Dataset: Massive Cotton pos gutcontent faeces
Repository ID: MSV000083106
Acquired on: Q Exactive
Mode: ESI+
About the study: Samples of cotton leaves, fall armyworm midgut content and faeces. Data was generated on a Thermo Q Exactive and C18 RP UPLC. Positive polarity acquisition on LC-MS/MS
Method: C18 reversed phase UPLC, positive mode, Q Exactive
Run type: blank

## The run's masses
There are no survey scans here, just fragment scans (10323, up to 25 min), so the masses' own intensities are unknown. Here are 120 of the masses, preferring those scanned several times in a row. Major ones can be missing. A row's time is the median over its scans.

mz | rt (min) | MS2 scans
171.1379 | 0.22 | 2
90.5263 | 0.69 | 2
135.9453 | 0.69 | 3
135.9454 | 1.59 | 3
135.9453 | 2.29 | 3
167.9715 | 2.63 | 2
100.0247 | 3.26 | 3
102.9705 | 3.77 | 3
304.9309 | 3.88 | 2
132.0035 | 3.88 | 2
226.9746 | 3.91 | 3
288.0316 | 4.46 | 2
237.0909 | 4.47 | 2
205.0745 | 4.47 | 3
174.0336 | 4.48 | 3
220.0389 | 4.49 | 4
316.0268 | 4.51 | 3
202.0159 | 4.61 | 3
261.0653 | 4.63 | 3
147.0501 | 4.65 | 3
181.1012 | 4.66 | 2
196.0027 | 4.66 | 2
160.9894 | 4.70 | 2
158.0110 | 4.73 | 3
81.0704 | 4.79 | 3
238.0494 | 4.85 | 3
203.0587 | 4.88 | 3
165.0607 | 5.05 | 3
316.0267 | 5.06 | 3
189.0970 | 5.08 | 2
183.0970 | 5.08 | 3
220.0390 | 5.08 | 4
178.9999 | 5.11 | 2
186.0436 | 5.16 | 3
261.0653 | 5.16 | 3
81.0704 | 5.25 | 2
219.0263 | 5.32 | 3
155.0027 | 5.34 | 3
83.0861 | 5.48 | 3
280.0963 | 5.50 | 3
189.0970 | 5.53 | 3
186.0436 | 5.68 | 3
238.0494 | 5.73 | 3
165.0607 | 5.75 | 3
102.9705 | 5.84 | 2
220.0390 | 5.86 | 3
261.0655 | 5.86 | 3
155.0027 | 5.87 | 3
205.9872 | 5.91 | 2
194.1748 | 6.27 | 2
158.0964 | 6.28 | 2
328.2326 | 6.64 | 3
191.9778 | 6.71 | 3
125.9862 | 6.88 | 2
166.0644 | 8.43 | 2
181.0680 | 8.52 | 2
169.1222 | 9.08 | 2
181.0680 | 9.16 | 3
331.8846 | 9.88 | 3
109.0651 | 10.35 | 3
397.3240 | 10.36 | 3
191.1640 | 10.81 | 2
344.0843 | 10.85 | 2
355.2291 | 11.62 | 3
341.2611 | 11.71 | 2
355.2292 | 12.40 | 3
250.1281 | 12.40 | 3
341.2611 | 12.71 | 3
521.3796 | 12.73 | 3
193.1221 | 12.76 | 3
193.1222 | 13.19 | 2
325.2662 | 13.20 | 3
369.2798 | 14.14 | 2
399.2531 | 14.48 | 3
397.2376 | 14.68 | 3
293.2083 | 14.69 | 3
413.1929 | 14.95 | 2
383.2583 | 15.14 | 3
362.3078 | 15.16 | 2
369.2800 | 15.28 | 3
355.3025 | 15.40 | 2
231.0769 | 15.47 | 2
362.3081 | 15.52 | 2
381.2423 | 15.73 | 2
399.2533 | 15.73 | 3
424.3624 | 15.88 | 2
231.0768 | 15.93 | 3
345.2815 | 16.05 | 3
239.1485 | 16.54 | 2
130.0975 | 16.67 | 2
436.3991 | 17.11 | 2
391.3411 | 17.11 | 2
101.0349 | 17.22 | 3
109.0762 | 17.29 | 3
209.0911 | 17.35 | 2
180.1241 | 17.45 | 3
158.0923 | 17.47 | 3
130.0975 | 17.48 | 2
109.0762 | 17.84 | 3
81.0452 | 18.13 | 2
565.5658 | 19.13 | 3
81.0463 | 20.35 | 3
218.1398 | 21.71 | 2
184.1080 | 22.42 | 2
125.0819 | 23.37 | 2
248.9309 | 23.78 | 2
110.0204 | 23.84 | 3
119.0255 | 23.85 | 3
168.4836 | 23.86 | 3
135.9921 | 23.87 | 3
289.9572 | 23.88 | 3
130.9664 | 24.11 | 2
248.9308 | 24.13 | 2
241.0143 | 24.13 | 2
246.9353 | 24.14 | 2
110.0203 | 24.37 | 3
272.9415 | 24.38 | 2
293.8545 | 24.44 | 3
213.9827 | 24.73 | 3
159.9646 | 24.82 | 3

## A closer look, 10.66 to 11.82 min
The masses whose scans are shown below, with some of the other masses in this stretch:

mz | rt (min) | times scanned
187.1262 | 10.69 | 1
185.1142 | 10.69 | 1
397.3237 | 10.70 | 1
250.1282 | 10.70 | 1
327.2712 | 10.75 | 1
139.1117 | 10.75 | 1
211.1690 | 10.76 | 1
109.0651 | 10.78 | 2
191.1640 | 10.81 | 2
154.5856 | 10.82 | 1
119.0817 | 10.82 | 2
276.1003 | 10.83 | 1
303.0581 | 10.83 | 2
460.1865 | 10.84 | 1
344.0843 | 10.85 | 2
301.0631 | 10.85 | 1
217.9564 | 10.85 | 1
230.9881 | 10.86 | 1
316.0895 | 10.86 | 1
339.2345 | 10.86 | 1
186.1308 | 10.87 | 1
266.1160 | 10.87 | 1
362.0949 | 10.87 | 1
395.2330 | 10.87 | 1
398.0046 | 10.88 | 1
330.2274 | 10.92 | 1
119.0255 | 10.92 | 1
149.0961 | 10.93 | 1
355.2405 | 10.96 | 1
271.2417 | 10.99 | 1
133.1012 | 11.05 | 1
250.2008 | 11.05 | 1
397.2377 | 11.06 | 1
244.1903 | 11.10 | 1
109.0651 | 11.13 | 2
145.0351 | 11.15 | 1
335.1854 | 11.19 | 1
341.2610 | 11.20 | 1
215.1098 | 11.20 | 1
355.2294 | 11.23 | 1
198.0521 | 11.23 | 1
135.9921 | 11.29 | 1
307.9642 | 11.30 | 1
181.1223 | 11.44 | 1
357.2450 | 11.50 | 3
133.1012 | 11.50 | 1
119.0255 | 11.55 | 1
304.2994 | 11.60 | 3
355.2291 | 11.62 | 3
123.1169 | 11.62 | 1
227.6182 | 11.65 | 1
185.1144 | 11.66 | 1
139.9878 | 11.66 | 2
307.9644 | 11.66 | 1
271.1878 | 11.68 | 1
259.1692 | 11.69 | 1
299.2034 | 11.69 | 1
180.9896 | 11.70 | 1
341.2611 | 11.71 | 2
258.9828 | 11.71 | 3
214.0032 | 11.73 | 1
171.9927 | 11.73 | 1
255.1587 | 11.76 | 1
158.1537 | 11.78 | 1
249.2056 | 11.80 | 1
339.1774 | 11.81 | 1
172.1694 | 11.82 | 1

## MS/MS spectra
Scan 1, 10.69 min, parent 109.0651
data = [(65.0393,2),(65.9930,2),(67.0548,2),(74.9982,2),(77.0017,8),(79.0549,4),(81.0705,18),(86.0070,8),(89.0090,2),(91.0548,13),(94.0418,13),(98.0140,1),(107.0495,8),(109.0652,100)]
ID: Likely formula C7H8O ([M+H]+, ion C7H9O+). (p = 0.98).
Ranked candidates for C7H8O [M+H]+: O-Cresol, Cc1ccccc1O, p=22%; p-cresol, Cc1ccc(O)cc1, p=6%; Cc1cccc(O)c1, p=4%; other, p=68%
Peaks: 65.0393: C5H5+ (C2H4O lost); 67.0548: C5H7+ (C2H2O lost); 79.0549: C6H7+ (CH2O lost); 81.0705: C6H9+ (CO lost); 91.0548: C7H7+ (H2O lost); 94.0418: C6H6O+•; 109.0652: C7H9O+ precursor

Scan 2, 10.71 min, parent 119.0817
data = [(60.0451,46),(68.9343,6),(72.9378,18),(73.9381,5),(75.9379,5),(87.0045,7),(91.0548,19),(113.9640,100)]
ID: Tentative composition C4H11N2O2+. Some main peaks are unassigned, so the spectrum may be mixed.

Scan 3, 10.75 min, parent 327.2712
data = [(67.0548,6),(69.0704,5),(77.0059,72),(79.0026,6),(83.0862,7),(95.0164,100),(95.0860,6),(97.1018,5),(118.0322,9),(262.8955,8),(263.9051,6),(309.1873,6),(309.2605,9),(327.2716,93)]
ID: Fragments with one fitting formula: 95.0860 C7H11+, 83.0862 C6H11+, 67.0548 C5H7+.

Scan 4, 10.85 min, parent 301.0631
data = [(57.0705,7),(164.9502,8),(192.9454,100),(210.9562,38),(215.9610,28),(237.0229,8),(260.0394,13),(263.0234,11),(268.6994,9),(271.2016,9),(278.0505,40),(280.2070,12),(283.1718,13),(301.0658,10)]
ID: Fragments with one fitting formula: 57.0705 C4H9+.

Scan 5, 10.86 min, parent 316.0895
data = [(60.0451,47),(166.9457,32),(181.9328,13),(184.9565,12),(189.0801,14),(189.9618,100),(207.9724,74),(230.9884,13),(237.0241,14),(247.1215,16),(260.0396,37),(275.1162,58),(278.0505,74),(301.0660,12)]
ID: Fragments with one fitting formula: 60.0451 C2H6NO+. Tentative formulas, best first: C18H16ClFNO+, score 0.11.

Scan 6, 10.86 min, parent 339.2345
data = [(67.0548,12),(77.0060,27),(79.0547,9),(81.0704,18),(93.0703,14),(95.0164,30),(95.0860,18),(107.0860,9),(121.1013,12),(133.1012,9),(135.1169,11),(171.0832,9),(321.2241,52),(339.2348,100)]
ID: Mass differences fit H2O to 321.2241. Fragments with one fitting formula: 135.1169 C10H15+, 133.1012 C10H13+, 121.1013 C9H13+, 107.0860 C8H11+, 95.0860 C7H11+, 93.0703 C7H9+, 81.0704 C6H9+, 79.0547 C6H7+, 67.0548 C5H7+.

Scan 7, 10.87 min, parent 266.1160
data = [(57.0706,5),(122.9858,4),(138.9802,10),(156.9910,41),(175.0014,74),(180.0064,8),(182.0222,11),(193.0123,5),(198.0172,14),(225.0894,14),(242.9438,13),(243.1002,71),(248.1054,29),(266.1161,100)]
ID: Mass differences fit H2O to 248.1054. Fragments with one fitting formula: 57.0706 C4H9+.

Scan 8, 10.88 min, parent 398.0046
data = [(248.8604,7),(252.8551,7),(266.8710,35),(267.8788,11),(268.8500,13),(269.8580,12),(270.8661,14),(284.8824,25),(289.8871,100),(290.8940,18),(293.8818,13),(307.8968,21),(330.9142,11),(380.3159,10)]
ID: Likely inorganic or metal-containing ion. (p = 0.65)

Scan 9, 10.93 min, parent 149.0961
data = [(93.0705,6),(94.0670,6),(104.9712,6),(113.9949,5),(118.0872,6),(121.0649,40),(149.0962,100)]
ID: [M+H]+ of C10H12O; best candidate, uncertain: Anethole, CC=Cc1ccc(OC)cc1. (p = 0.52).
Ranked candidates for C10H12O [M+H]+: Anethole, CC=Cc1ccc(OC)cc1, p=52%; 3,5-dimethyl-2,3-dihydro-1-benzofuran, Cc1ccc2c(c1)C(C)CO2, p=5%; 6-ethyl-2,3-dihydro-1-benzofuran, CCc1ccc2c(c1)OCC2, p=5%; other, p=38%
Peaks: 93.0705: C7H9+ (C3H4O lost); 121.0649: C8H9O+ (C2H4 lost); 149.0962: C10H13O+ precursor

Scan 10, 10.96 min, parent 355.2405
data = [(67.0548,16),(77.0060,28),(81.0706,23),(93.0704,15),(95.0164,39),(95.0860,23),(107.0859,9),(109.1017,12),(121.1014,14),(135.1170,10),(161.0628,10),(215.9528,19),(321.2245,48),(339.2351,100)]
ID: Fragments with one fitting formula: 135.1170 C10H15+, 121.1014 C9H13+, 109.1017 C8H13+, 107.0859 C8H11+, 95.0860 C7H11+, 93.0704 C7H9+, 81.0706 C6H9+, 67.0548 C5H7+.

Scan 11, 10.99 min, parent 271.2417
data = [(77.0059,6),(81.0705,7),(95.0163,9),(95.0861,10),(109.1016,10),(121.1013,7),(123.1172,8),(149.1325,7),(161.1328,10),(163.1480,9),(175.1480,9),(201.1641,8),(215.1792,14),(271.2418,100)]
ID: Ion formula C20H31+; adduct and structure open. (p = 1.00).
Peaks: 81.0705: C6H9+; 95.0861: C7H11+; 109.1016: C8H13+; 121.1013: C9H13+; 123.1172: C9H15+; 149.1325: C11H17+; 161.1328: C12H17+; 163.1480: C12H19+; 175.1480: C13H19+ (C7H12 lost); 201.1641: C15H21+ (C5H10 lost); 215.1792: C16H23+ (C4H8 lost); 271.2418: C20H31+ precursor

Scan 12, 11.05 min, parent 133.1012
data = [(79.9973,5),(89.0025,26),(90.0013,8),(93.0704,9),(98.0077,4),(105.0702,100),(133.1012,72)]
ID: Ion formula C10H13+; adduct and structure open. (p = 1.00).
Peaks: 93.0704: C7H9+ (C3H4 lost); 105.0702: C8H9+ (C2H4 lost); 133.1012: C10H13+ precursor

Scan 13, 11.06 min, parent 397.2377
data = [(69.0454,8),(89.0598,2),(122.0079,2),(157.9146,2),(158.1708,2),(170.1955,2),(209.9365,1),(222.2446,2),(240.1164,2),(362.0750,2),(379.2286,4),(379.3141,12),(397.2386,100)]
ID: Mass differences fit H2O to 379.2286. Fragments with one fitting formula: 89.0598 C4H9O2+, 69.0454 C3H5N2+.

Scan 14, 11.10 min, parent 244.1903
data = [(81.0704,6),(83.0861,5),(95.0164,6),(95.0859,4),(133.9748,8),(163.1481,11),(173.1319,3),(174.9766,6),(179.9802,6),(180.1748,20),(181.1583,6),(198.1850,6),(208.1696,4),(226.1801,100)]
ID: Likely formula C13H25NO3 ([M+H]+, ion C13H26NO3+). (p = 0.96). Class: Fatty Acyls.
Ranked candidates for C13H25NO3 [M+H]+: 13-amino-13-oxotridecanoic acid, NC(=O)CCCCCCCCCCCC(=O)O (in silico), p=21%; other, p=79%
Peaks: 81.0704: C6H9+; 83.0861: C6H11+; 95.0859: C7H11+; 163.1481: C12H19+; 180.1748: C12H22N+ (CH2O2 + H2O lost); 181.1583: C12H21O+ (CH5NO2 lost); 198.1850: C12H24NO+ (CH2O2 lost); 208.1696: C13H22NO+ (2 H2O lost); 226.1801: C13H24NO2+ (H2O lost)

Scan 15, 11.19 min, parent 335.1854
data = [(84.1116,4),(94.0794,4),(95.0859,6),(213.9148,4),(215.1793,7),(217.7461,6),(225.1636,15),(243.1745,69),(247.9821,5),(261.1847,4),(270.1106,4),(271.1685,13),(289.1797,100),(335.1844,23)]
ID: Likely formula C19H26O5 ([M+H]+, ion C19H27O5+). (p = 0.84).
Peaks: 95.0859: C7H11+; 215.1793: C16H23+; 225.1636: C17H21+; 243.1745: C17H23O+ (C2H4O4 lost); 261.1847: C17H25O2+ (C2H2O3 lost); 289.1797: C18H25O3+ (CH2O2 lost); 335.1844: C19H27O5+ precursor

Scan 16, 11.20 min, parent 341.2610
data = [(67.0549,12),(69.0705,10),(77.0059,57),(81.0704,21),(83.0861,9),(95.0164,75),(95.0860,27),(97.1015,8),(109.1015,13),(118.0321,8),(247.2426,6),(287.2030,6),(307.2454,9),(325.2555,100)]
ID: Fragments with one fitting formula: 109.1015 C8H13+, 97.1015 C7H13+, 95.0860 C7H11+, 83.0861 C6H11+, 81.0704 C6H9+, 69.0705 C5H9+, 67.0549 C5H7+.

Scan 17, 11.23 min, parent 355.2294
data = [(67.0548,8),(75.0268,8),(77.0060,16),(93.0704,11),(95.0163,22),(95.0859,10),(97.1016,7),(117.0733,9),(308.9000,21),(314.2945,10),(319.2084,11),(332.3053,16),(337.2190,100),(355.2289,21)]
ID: Fragments with one fitting formula: 97.1016 C7H13+, 95.0859 C7H11+, 93.0704 C7H9+, 67.0548 C5H7+.

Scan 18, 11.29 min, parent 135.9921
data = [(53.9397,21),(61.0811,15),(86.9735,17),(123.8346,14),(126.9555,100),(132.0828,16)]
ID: Likely inorganic or metal-containing ion. (p = 0.80)

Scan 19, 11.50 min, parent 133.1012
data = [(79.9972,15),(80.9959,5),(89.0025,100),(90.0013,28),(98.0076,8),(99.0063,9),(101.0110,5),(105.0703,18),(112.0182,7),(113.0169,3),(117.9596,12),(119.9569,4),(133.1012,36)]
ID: Ion formula C10H13+; adduct and structure open. Some main peaks are unassigned, so the spectrum may be mixed.

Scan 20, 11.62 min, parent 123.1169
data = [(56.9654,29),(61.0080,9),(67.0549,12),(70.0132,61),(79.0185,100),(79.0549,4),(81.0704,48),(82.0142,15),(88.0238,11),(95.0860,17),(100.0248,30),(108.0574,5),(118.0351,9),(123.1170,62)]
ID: Tentative composition C9H15+. Some main peaks are unassigned, so the spectrum may be mixed.

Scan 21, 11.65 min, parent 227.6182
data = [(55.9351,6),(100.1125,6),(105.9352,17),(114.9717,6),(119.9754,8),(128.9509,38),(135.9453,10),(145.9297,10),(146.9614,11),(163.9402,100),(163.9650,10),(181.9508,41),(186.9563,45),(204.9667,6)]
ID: Likely inorganic or metal-containing ion. (p = 0.80)

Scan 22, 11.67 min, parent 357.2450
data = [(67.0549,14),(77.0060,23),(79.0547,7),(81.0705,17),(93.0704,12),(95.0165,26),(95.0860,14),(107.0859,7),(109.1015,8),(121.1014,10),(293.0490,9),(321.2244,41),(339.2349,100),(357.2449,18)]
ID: Precursor ion composition C20H37O3S+; no structure assigned.
Peaks: 67.0549: C5H7+; 77.0060: C2H5OS+; 79.0547: C6H7+; 81.0705: C6H9+; 93.0704: C7H9+; 95.0165: C2H7O2S+; 95.0860: C7H11+; 107.0859: C8H11+; 109.1015: C8H13+; 121.1014: C9H13+; 321.2244: C20H33OS+ (2 H2O lost); 339.2349: C20H35O2S+ (H2O lost); 357.2449: C20H37O3S+ precursor

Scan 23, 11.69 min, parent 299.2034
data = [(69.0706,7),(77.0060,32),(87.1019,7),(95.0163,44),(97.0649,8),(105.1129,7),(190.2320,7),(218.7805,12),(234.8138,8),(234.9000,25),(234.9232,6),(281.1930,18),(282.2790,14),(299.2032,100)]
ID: Mass differences fit H2O to 281.1930. Fragments with one fitting formula: 97.0649 C6H9O+, 69.0706 C5H9+.

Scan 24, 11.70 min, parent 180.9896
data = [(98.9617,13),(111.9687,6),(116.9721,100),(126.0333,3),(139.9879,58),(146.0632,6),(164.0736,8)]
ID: Likely inorganic or metal-containing ion. (p = 0.80)

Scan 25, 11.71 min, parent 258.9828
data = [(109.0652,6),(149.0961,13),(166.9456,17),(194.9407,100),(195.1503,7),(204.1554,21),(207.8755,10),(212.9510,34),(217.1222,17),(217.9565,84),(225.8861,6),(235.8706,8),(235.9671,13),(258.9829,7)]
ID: Likely inorganic or metal-containing ion. (p = 0.80)

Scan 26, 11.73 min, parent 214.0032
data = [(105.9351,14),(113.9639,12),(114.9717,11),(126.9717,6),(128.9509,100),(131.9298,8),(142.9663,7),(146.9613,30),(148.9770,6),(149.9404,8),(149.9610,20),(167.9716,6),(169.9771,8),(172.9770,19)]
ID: Likely inorganic or metal-containing ion. (p = 0.80)

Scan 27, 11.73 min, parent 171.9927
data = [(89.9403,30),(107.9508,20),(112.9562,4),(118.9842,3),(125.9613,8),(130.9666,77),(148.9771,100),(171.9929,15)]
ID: Likely inorganic or metal-containing ion. (p = 0.80)

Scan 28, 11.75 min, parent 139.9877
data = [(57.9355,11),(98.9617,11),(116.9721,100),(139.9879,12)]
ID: Likely inorganic or metal-containing ion. (p = 0.80)

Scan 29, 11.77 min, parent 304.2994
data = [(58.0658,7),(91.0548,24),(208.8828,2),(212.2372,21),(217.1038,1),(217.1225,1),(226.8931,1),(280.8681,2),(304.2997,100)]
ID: [M]+ of C21H38N: Benzododecinium, CCCCCCCCCCCC[N+](C)(C)Cc1ccccc1, or an isomer much like it. (p = 0.95). Class: Benzene and substituted derivatives.
Peaks: 58.0658: C3H8N+; 91.0548: C7H7+; 212.2372: C14H30N+ (C7H8 lost); 304.2997: C21H38N+ precursor

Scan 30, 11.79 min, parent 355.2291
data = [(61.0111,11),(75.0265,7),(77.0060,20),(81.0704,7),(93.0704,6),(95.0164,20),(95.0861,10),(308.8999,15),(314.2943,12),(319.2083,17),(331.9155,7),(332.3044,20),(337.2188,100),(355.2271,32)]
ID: Mass differences fit H2O to 337.2188, 2 H2O to 319.2083. Fragments with one fitting formula: 95.0861 C7H11+, 93.0704 C7H9+, 81.0704 C6H9+.

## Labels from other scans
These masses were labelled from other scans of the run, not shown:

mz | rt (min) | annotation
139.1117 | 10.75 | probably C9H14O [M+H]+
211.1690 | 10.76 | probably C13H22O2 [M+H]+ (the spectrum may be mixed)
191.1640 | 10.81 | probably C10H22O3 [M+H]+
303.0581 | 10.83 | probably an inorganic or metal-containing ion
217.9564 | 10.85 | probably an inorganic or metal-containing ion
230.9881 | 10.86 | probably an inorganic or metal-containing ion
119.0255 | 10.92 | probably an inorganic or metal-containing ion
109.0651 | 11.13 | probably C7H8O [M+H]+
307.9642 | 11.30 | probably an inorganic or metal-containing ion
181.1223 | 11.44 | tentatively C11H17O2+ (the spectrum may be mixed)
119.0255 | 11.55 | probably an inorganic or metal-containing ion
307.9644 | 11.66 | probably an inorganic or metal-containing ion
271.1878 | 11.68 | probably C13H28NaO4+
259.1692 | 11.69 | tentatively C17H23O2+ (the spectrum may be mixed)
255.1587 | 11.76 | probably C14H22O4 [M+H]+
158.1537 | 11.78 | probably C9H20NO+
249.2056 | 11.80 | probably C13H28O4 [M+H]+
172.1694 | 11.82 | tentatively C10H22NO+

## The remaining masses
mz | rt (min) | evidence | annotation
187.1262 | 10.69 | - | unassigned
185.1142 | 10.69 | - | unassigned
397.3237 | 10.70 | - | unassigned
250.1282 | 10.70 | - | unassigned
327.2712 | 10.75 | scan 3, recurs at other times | unassigned (perhaps background, or a peak's tail)
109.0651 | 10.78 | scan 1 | probably C7H8O [M+H]+
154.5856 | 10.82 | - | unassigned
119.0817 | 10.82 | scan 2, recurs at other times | tentatively C4H11N2O2+ (the spectrum may be mixed) (perhaps background, or a peak's tail)
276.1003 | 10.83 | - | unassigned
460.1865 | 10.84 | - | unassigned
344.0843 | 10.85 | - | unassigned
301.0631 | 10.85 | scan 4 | unassigned
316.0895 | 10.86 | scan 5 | unassigned
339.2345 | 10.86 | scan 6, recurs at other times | unassigned (perhaps background, or a peak's tail)
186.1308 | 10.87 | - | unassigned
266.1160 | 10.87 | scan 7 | unassigned
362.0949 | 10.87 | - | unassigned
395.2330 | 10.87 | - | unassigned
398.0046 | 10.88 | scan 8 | probably an inorganic or metal-containing ion
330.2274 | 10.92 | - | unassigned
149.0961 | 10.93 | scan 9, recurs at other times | tentatively Anethole, C10H12O [M+H]+ (perhaps background, or a peak's tail)
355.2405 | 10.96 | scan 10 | unassigned
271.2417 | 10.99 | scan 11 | C20H31+
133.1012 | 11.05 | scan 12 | C10H13+
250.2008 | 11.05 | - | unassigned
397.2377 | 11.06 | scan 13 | unassigned
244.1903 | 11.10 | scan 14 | probably C13H25NO3 [M+H]+
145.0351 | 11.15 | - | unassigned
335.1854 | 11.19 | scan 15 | probably C19H26O5 [M+H]+
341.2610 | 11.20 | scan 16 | unassigned
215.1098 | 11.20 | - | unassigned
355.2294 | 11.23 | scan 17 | unassigned
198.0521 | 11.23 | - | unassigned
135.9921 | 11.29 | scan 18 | probably an inorganic or metal-containing ion
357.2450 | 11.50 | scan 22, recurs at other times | C20H37O3S+ (perhaps background, or a peak's tail)
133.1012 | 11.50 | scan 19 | probably C10H13+ (the spectrum may be mixed)
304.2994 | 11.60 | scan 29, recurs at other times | Benzododecinium or an isomer, C21H38N [M]+, usually a lab contaminant (perhaps background, or a peak's tail)
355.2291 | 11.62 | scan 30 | unassigned
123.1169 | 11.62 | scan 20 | tentatively C9H15+ (the spectrum may be mixed)
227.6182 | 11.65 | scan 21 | probably an inorganic or metal-containing ion
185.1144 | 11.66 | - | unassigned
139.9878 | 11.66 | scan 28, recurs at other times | probably an inorganic or metal-containing ion (perhaps background, or a peak's tail)
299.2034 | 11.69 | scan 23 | unassigned
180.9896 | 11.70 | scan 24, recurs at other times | probably an inorganic or metal-containing ion (perhaps background, or a peak's tail)
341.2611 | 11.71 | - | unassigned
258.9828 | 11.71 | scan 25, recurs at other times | probably an inorganic or metal-containing ion (perhaps background, or a peak's tail)
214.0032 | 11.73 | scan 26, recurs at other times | probably an inorganic or metal-containing ion (perhaps background, or a peak's tail)
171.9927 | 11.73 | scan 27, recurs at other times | probably an inorganic or metal-containing ion (perhaps background, or a peak's tail)
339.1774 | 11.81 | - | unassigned